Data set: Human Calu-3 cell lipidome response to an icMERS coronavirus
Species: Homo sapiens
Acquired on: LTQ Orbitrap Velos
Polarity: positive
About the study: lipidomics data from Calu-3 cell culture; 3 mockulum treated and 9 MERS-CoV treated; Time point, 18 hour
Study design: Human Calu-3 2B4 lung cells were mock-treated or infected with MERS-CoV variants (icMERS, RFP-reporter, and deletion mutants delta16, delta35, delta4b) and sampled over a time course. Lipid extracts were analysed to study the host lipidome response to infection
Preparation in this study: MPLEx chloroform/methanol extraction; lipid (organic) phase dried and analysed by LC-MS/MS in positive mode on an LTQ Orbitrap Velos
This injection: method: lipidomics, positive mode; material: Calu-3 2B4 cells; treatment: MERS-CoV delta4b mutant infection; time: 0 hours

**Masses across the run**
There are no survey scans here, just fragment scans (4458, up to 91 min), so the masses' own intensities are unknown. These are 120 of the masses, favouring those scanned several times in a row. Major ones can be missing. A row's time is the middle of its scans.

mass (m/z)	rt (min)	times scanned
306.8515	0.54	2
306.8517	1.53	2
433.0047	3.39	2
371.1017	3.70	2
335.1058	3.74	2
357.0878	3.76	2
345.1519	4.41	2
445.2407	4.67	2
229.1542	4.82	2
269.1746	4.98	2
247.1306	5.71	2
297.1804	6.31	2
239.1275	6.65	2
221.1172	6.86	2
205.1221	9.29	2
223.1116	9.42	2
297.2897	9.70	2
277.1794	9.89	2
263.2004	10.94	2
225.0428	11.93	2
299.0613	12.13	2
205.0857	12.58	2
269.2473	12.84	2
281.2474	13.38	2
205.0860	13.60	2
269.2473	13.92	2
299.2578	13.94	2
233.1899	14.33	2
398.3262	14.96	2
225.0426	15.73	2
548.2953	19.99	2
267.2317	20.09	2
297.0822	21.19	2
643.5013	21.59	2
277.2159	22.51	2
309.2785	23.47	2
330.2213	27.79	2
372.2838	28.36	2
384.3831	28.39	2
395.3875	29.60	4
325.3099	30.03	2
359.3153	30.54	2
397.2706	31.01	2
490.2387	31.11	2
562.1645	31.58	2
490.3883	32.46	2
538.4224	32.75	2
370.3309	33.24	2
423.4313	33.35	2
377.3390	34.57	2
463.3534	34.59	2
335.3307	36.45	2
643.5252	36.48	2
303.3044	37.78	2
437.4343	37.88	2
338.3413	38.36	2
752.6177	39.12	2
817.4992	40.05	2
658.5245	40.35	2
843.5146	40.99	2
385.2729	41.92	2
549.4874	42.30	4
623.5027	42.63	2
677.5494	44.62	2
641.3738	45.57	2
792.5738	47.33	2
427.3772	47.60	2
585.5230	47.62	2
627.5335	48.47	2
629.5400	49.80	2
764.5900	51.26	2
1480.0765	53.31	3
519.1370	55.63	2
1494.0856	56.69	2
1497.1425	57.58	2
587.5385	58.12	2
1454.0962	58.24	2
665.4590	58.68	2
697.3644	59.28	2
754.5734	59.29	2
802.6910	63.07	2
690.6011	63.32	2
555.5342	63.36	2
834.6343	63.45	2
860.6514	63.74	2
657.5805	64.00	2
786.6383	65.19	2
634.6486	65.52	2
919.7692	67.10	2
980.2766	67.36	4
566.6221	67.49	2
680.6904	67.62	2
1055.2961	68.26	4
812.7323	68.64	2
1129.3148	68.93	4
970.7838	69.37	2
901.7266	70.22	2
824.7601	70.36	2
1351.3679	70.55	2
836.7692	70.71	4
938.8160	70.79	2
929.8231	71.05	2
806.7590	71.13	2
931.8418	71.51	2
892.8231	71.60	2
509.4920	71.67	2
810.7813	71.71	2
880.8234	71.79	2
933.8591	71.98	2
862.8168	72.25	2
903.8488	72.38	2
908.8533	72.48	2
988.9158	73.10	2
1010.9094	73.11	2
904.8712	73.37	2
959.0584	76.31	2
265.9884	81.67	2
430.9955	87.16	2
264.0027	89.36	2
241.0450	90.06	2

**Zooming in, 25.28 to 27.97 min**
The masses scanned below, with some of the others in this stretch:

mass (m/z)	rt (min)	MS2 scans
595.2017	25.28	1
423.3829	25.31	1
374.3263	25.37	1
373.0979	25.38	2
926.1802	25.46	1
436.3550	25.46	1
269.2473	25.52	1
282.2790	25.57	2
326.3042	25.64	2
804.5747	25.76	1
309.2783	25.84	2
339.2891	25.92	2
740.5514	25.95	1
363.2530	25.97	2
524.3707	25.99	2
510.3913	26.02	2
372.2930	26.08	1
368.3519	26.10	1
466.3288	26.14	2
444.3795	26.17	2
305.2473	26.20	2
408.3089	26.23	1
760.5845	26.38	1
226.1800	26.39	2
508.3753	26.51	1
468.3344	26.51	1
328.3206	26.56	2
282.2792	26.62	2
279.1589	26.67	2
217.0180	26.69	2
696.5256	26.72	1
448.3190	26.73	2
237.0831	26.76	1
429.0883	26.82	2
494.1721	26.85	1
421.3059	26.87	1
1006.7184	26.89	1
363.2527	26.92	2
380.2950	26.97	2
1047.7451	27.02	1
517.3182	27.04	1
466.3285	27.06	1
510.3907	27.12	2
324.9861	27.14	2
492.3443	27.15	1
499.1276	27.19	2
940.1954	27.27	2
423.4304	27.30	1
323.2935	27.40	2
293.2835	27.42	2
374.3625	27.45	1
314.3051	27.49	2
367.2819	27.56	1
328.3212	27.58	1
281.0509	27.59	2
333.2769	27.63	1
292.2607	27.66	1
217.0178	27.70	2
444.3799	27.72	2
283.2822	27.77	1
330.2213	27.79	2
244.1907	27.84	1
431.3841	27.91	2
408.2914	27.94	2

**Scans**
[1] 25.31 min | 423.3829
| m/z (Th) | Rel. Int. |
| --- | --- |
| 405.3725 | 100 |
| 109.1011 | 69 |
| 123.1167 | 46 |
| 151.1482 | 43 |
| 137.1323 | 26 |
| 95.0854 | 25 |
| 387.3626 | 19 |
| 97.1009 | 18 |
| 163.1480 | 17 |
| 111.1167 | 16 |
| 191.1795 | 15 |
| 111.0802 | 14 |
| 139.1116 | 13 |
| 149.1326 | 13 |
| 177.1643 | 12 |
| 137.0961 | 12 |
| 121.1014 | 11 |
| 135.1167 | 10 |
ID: The ion is C27H51O3+. Estimated probability 0.93.
Assigned peaks: 95.0854 = C7H11+; 97.1009 = C7H13+; 109.1011 = C8H13+; 111.0802 = C7H11O+; 111.1167 = C8H15+; 121.1014 = C9H13+; 123.1167 = C9H15+; 135.1167 = C10H15+; 137.0961 = C9H13O+; 137.1323 = C10H17+; 139.1116 = C9H15O+; 149.1326 = C11H17+; 151.1482 = C11H19+; 163.1480 = C12H19+; 177.1643 = C13H21+; 191.1795 = C14H23+; 387.3626 = C27H47O+; 405.3725 = C27H49O2+

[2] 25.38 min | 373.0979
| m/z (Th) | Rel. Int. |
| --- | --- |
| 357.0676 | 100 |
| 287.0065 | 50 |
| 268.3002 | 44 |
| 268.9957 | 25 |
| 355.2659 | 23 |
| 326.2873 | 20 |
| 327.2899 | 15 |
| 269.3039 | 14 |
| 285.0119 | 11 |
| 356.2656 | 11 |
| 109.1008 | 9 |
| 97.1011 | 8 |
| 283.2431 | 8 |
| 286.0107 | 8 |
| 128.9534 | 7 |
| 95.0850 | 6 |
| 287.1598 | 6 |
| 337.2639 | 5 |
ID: Low-mass fragments fit 109.1008 C8H13+, 97.1011 C7H13+, 95.0850 C7H11+.

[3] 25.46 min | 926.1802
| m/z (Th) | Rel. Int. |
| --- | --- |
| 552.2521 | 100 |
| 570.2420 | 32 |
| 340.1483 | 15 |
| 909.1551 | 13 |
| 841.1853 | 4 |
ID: Ion formula probably C28H47N7O20P3S+.

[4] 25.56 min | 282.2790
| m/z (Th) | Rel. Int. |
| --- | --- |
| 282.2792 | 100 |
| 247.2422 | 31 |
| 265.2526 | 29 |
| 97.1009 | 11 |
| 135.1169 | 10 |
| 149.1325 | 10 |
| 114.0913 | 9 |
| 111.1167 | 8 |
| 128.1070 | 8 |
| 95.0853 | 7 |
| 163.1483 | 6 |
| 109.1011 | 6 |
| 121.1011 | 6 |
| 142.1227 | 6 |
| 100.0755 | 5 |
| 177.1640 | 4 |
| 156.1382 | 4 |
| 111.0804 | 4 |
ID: Tentatively the lipid FA 18:1 amide (C18H35NO, [M+H]+). Estimated probability 0.61.
Assigned peaks: 95.0853 = C7H11+; 97.1009 = C7H13+; 100.0755 = C5H10NO+; 109.1011 = C8H13+; 111.0804 = C7H11O+; 111.1167 = C8H15+; 114.0913 = C6H12NO+; 121.1011 = C9H13+; 128.1070 = C7H14NO+; 135.1169 = C10H15+; 142.1227 = C8H16NO+; 149.1325 = C11H17+; 156.1382 = C9H18NO+; 247.2422 = C18H31+; 265.2526 = C18H33O+; 282.2792 = C18H36NO+ precursor

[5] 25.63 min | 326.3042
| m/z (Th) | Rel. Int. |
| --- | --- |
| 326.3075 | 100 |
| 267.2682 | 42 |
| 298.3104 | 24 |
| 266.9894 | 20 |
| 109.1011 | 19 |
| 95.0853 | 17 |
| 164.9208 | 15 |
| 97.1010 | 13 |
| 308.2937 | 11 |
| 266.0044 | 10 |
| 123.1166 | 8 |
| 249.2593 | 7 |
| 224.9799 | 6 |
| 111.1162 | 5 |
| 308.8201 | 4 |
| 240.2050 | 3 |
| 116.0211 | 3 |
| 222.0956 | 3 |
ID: Losses from the precursor: H2O to 308.2937, CO to 298.3104. Low-mass fragments fit 123.1166 C9H15+, 111.1162 C8H15+, 109.1011 C8H13+, 97.1010 C7H13+, 95.0853 C7H11+.

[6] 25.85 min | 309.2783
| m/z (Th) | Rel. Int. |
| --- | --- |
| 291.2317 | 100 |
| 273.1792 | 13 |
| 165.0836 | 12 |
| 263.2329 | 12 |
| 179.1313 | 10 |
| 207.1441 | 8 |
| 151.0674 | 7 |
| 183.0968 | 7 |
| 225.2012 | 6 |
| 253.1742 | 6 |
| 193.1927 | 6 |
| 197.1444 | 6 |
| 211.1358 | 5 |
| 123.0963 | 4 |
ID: The ion is C20H37O2+. This scan alone may not settle the call. Much of the strong signal is not assigned to this ion.

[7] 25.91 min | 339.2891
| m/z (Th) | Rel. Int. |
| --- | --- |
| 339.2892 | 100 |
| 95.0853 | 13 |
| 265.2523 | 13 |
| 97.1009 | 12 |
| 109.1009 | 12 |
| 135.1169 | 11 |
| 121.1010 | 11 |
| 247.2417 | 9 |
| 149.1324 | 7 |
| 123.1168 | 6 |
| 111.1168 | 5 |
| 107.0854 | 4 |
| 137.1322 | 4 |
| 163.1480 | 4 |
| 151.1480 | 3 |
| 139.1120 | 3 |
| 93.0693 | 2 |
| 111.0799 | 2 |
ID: C21H39O3+; most likely C21H40O4 as [M+H-H2O]+. No structure assigned. Estimated probability 0.84.
Assigned peaks: 93.0693 = C7H9+; 95.0853 = C7H11+; 97.1009 = C7H13+; 107.0854 = C8H11+; 109.1009 = C8H13+; 111.0799 = C7H11O+; 111.1168 = C8H15+; 121.1010 = C9H13+; 123.1168 = C9H15+; 135.1169 = C10H15+; 137.1322 = C10H17+; 139.1120 = C9H15O+; 149.1324 = C11H17+; 151.1480 = C11H19+; 163.1480 = C12H19+; 247.2417 = C18H31+; 265.2523 = C18H33O+; 339.2892 = C21H39O3+ precursor

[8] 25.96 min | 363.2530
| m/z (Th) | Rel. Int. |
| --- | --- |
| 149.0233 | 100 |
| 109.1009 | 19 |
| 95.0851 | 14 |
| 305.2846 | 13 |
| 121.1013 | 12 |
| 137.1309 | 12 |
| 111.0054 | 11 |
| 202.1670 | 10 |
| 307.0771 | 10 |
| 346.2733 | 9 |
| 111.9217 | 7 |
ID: Tentatively Diheptyl phthalate, CCCCCCCOC(=O)c1ccccc1C(=O)OCCCCCCC or a related isomer (C22H34O4, [M+H]+). Estimated probability 0.62. Class: Benzene and substituted derivatives. This scan alone may not settle the call.
Possible structures for C22H34O4 [M+H]+ (probability): Diheptyl phthalate, CCCCCCCOC(=O)c1ccccc1C(=O)OCCCCCCC, p=24%; Diisoheptyl phthalate, CC(C)CCCCOC(=O)c1ccccc1C(=O)OCCCCC(C)C, p=4%; not listed, p=72%
Assigned peaks: 95.0851 = C7H11+; 109.1009 = C8H13+; 121.1013 = C9H13+; 149.0233 = C8H5O3+

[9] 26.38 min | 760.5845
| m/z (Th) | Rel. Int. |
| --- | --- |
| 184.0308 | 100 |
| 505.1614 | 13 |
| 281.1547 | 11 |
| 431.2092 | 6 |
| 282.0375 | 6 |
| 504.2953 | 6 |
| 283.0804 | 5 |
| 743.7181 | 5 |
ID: The ion is C42H83NO8P+. Estimated probability 0.99.
Assigned peaks: 281.1547 = C19H21O2+; 282.0375 = C8H13NO8P+

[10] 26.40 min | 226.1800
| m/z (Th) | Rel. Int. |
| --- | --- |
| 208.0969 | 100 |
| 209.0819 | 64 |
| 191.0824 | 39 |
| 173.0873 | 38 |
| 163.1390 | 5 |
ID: The ion is C13H24NO2+. This scan alone may not settle the call. Much of the strong signal is not assigned to this ion.

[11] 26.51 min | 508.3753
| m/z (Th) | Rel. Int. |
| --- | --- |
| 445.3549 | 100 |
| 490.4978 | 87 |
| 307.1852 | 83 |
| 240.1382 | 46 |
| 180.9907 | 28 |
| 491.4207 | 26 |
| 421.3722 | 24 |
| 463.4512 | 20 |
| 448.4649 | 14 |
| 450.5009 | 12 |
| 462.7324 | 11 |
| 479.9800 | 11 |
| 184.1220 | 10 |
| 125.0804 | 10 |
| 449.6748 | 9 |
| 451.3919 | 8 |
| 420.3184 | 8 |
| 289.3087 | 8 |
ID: Ion formula probably C26H55NO6P+. This scan alone may not settle the call.

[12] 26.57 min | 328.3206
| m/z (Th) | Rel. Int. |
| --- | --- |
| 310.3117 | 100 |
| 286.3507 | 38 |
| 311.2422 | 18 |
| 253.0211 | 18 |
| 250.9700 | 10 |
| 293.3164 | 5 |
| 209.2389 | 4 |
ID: The ion is C20H42NO2+.

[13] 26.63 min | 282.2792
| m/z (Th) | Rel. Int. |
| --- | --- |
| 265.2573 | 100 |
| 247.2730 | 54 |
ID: Ion formula probably C18H36NO+. Much of the strong signal is not assigned to this ion.

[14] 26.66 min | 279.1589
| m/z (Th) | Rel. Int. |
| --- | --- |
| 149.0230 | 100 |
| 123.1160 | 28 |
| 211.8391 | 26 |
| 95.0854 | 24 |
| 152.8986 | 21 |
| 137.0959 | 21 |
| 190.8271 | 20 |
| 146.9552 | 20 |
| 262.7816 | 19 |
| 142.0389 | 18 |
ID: C16H23O4+; most likely C16H22O4 as [M+H]+. No structure assigned. Estimated probability 0.84. Class: Benzene and substituted derivatives.
Possible structures for C16H22O4 [M+H]+ (probability): Dibutyl phthalate, CCCCOC(=O)c1ccccc1C(=O)OCCCC, p=30%; Diisobutyl phthalate, CC(C)COC(=O)c1ccccc1C(=O)OCC(C)C, p=4%; not listed, p=66%
Assigned peaks: 95.0854 = C7H11+; 123.1160 = C9H15+; 137.0959 = C9H13O+; 149.0230 = C8H5O3+

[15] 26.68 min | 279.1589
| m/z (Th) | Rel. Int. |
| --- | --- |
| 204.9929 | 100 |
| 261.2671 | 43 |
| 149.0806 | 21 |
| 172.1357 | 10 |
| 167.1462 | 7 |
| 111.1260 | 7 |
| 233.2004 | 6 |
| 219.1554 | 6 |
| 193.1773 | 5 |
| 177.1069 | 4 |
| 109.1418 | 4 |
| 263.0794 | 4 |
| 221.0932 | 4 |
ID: The ion is C16H23O4+. This scan alone may not settle the call. Much of the strong signal is not assigned to this ion.

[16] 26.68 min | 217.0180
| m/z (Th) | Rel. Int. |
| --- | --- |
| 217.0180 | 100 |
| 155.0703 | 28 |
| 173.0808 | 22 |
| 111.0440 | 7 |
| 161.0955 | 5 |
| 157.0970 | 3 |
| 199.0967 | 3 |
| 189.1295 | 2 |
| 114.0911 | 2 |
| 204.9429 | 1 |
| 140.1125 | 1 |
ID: Low-mass fragments fit 111.0440 C6H7O2+.

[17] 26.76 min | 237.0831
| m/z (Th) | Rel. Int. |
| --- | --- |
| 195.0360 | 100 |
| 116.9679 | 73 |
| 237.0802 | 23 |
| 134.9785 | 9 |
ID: Likely inorganic or metal-containing ion. Estimated probability 0.93.

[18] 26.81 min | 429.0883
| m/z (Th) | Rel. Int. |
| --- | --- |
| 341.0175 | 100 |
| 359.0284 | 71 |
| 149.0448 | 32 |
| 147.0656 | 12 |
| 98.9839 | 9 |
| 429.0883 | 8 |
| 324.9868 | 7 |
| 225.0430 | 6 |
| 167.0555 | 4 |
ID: Likely siloxane background ion. Estimated probability 0.95.

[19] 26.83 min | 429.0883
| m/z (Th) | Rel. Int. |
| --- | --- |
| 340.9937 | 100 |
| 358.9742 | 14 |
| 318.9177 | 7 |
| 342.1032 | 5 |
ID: Likely siloxane background ion. This scan alone may not settle the call. Estimated probability 0.93.

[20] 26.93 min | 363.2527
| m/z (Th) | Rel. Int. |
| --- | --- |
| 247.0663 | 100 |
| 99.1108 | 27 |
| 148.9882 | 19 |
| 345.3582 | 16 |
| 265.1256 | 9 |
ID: The ion is C22H35O4+. This scan alone may not settle the call. Much of the strong signal is not assigned to this ion.

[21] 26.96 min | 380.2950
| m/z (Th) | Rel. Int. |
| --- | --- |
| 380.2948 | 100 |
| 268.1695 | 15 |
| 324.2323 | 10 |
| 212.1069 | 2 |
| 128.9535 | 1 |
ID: C26H38NO+; most likely C26H37NO as [M+H]+. No structure assigned. Estimated probability 0.92.
Possible structures for C26H37NO [M+H]+ (probability): 2-phenyl-N-(2,4,6-tritert-butylphenyl)acetamide, CC(C)(C)c1cc(C(C)(C)C)c(NC(=O)Cc2ccccc2)c(C(C)(C)C)c1, p=22%; Cc1ccc(C(=O)Nc2c(C(C)(C)C)cc(C(C)(C)C)cc2C(C)(C)C)cc1 (in silico), p=4%; not listed, p=74%
Assigned peaks: 212.1069 = C14H14NO+; 268.1695 = C18H22NO+; 324.2323 = C22H30NO+; 380.2948 = C26H38NO+ precursor

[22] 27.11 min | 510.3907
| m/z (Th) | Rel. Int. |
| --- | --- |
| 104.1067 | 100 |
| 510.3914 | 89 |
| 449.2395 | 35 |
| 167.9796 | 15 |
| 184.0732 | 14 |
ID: Tentatively the lipid LPC O-18:0 (C26H56NO6P, [M+H]+). Estimated probability 0.68.
Assigned peaks: 104.1067 = C5H14NO+; 184.0732 = C5H15NO4P+; 510.3914 = C26H57NO6P+ precursor

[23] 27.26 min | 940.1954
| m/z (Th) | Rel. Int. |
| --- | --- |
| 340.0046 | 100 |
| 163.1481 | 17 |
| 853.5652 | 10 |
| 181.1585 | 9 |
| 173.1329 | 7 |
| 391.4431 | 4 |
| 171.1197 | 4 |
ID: Low-mass fragments fit 173.1329 C13H17+, 163.1481 C12H19+.

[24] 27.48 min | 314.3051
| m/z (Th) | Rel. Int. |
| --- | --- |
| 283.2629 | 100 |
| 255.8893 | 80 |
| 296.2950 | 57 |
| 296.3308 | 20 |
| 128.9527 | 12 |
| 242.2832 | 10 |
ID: The ion is C19H40NO2+. Estimated probability 0.99.
Possible structures for C19H39NO2 [M+H]+ (probability): N-(2-hydroxyethyl)-N-methylhexadecanamide, CCCCCCCCCCCCCCCC(=O)N(C)CCO, p=19%; not listed, p=81%
Assigned peaks: 242.2832 = C16H36N+; 283.2629 = C18H35O2+; 296.2950 = C19H38NO+

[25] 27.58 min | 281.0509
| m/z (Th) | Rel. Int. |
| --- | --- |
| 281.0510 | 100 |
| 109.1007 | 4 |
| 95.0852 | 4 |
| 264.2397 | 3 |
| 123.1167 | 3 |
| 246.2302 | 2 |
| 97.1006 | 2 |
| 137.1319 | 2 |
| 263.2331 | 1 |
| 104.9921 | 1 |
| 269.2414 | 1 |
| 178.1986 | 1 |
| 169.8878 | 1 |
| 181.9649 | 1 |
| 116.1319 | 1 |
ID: No annotation.

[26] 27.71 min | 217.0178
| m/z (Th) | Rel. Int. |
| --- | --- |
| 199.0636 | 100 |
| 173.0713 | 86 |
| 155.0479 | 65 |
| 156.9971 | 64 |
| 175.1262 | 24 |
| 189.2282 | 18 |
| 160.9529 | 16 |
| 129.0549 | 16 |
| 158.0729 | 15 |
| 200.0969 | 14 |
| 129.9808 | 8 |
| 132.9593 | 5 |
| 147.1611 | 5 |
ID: Losses from the precursor: C2H4O2 to 156.9971. Low-mass fragments fit 129.0549 C6H9O3+.

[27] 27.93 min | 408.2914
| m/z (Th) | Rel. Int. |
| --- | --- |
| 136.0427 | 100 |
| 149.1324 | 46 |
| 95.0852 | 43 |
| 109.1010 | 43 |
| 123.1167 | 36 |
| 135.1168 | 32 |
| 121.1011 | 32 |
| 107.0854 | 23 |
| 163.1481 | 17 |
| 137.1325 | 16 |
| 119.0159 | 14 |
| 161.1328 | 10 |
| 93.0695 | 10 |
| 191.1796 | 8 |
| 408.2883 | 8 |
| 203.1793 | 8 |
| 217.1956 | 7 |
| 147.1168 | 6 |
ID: C24H42NO2S+; most likely C24H41NO2S as [M+H]+. No structure assigned. Estimated probability 0.95.
Possible structures for C24H41NO2S [M+H]+ (probability): COC(=O)C(N)CSCC=C(C)CCC=C(C)CCC=C(C)CCC=C(C)C, p=33%; COC(=O)C(CS)NCC=C(C)CCC=C(C)CCC=C(C)CCC=C(C)C, p=5%; COC(=O)C(N)CSC(C=C(C)CCC=C(C)C)CC=C(C)CCC=C(C)C, p=3%; not listed, p=59%
Assigned peaks: 93.0695 = C7H9+; 95.0852 = C7H11+; 107.0854 = C8H11+; 109.1010 = C8H13+; 119.0159 = C4H7O2S+; 121.1011 = C9H13+; 123.1167 = C9H15+; 135.1168 = C10H15+; 136.0427 = C4H10NO2S+; 137.1325 = C10H17+; 147.1168 = C11H15+; 149.1324 = C11H17+; 161.1328 = C12H17+; 163.1481 = C12H19+; 191.1796 = C14H23+; 203.1793 = C15H23+; 217.1956 = C16H25+; 408.2883 = C24H42NO2S+ precursor

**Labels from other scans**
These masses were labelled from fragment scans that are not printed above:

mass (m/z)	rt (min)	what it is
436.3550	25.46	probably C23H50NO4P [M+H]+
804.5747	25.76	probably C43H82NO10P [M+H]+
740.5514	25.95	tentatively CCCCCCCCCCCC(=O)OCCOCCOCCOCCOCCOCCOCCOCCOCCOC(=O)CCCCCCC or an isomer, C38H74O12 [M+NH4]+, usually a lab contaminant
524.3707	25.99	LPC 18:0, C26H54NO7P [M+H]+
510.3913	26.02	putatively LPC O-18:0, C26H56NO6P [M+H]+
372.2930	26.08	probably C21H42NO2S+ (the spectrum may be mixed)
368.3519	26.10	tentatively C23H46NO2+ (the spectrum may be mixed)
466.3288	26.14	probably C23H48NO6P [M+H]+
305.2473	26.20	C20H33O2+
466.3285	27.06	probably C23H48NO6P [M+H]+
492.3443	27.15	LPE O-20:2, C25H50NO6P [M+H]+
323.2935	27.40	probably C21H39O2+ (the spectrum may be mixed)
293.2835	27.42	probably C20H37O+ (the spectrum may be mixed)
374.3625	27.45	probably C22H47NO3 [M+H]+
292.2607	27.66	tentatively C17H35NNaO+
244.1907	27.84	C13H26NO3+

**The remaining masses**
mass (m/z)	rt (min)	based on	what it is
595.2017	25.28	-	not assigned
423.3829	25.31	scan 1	C27H51O3+
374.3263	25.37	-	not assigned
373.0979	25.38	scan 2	not assigned
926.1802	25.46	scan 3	tentatively C28H47N7O20P3S+
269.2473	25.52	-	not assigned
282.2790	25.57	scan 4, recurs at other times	tentatively FA 18:1 amide, C18H35NO [M+H]+, usually a lab contaminant (perhaps background, or a peak's tail)
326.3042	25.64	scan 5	not assigned
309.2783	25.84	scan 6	probably C20H37O2+ (the spectrum may be mixed)
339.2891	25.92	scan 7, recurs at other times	probably C21H40O4 [M+H-H2O]+ (perhaps background, or a peak's tail)
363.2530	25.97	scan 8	tentatively Diheptyl phthalate or an isomer, C22H34O4 [M+H]+, usually a lab contaminant
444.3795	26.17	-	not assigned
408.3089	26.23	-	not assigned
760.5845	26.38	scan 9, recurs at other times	C42H83NO8P+ (perhaps background, or a peak's tail)
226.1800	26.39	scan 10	probably C13H24NO2+ (the spectrum may be mixed)
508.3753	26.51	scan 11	tentatively C26H55NO6P+
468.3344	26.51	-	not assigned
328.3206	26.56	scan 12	probably C20H42NO2+
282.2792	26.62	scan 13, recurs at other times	tentatively C18H36NO+ (the spectrum may be mixed) (perhaps background, or a peak's tail)
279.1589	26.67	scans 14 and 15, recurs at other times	probably C16H22O4 [M+H]+ (perhaps background, or a peak's tail)
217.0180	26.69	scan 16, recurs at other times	not assigned (perhaps background, or a peak's tail)
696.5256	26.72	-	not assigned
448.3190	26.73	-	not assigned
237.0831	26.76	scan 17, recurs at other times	probably an inorganic or metal-containing ion (perhaps background, or a peak's tail)
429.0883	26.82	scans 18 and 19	probably a siloxane background ion
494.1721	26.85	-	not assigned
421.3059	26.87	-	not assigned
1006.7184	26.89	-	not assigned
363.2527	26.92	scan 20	probably C22H35O4+ (the spectrum may be mixed)
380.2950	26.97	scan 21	probably C26H37NO [M+H]+
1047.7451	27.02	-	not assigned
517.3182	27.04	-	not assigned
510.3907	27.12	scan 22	tentatively LPC O-18:0, C26H56NO6P [M+H]+
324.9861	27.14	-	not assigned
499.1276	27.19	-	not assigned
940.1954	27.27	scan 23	not assigned
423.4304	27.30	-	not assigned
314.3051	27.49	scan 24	C19H40NO2+
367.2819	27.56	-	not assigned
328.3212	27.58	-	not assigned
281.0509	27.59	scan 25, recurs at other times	not assigned (perhaps background, or a peak's tail)
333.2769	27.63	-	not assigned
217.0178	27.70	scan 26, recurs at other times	not assigned (perhaps background, or a peak's tail)
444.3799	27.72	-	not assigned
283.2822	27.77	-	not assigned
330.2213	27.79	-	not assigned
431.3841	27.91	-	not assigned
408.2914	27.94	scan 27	probably C24H41NO2S [M+H]+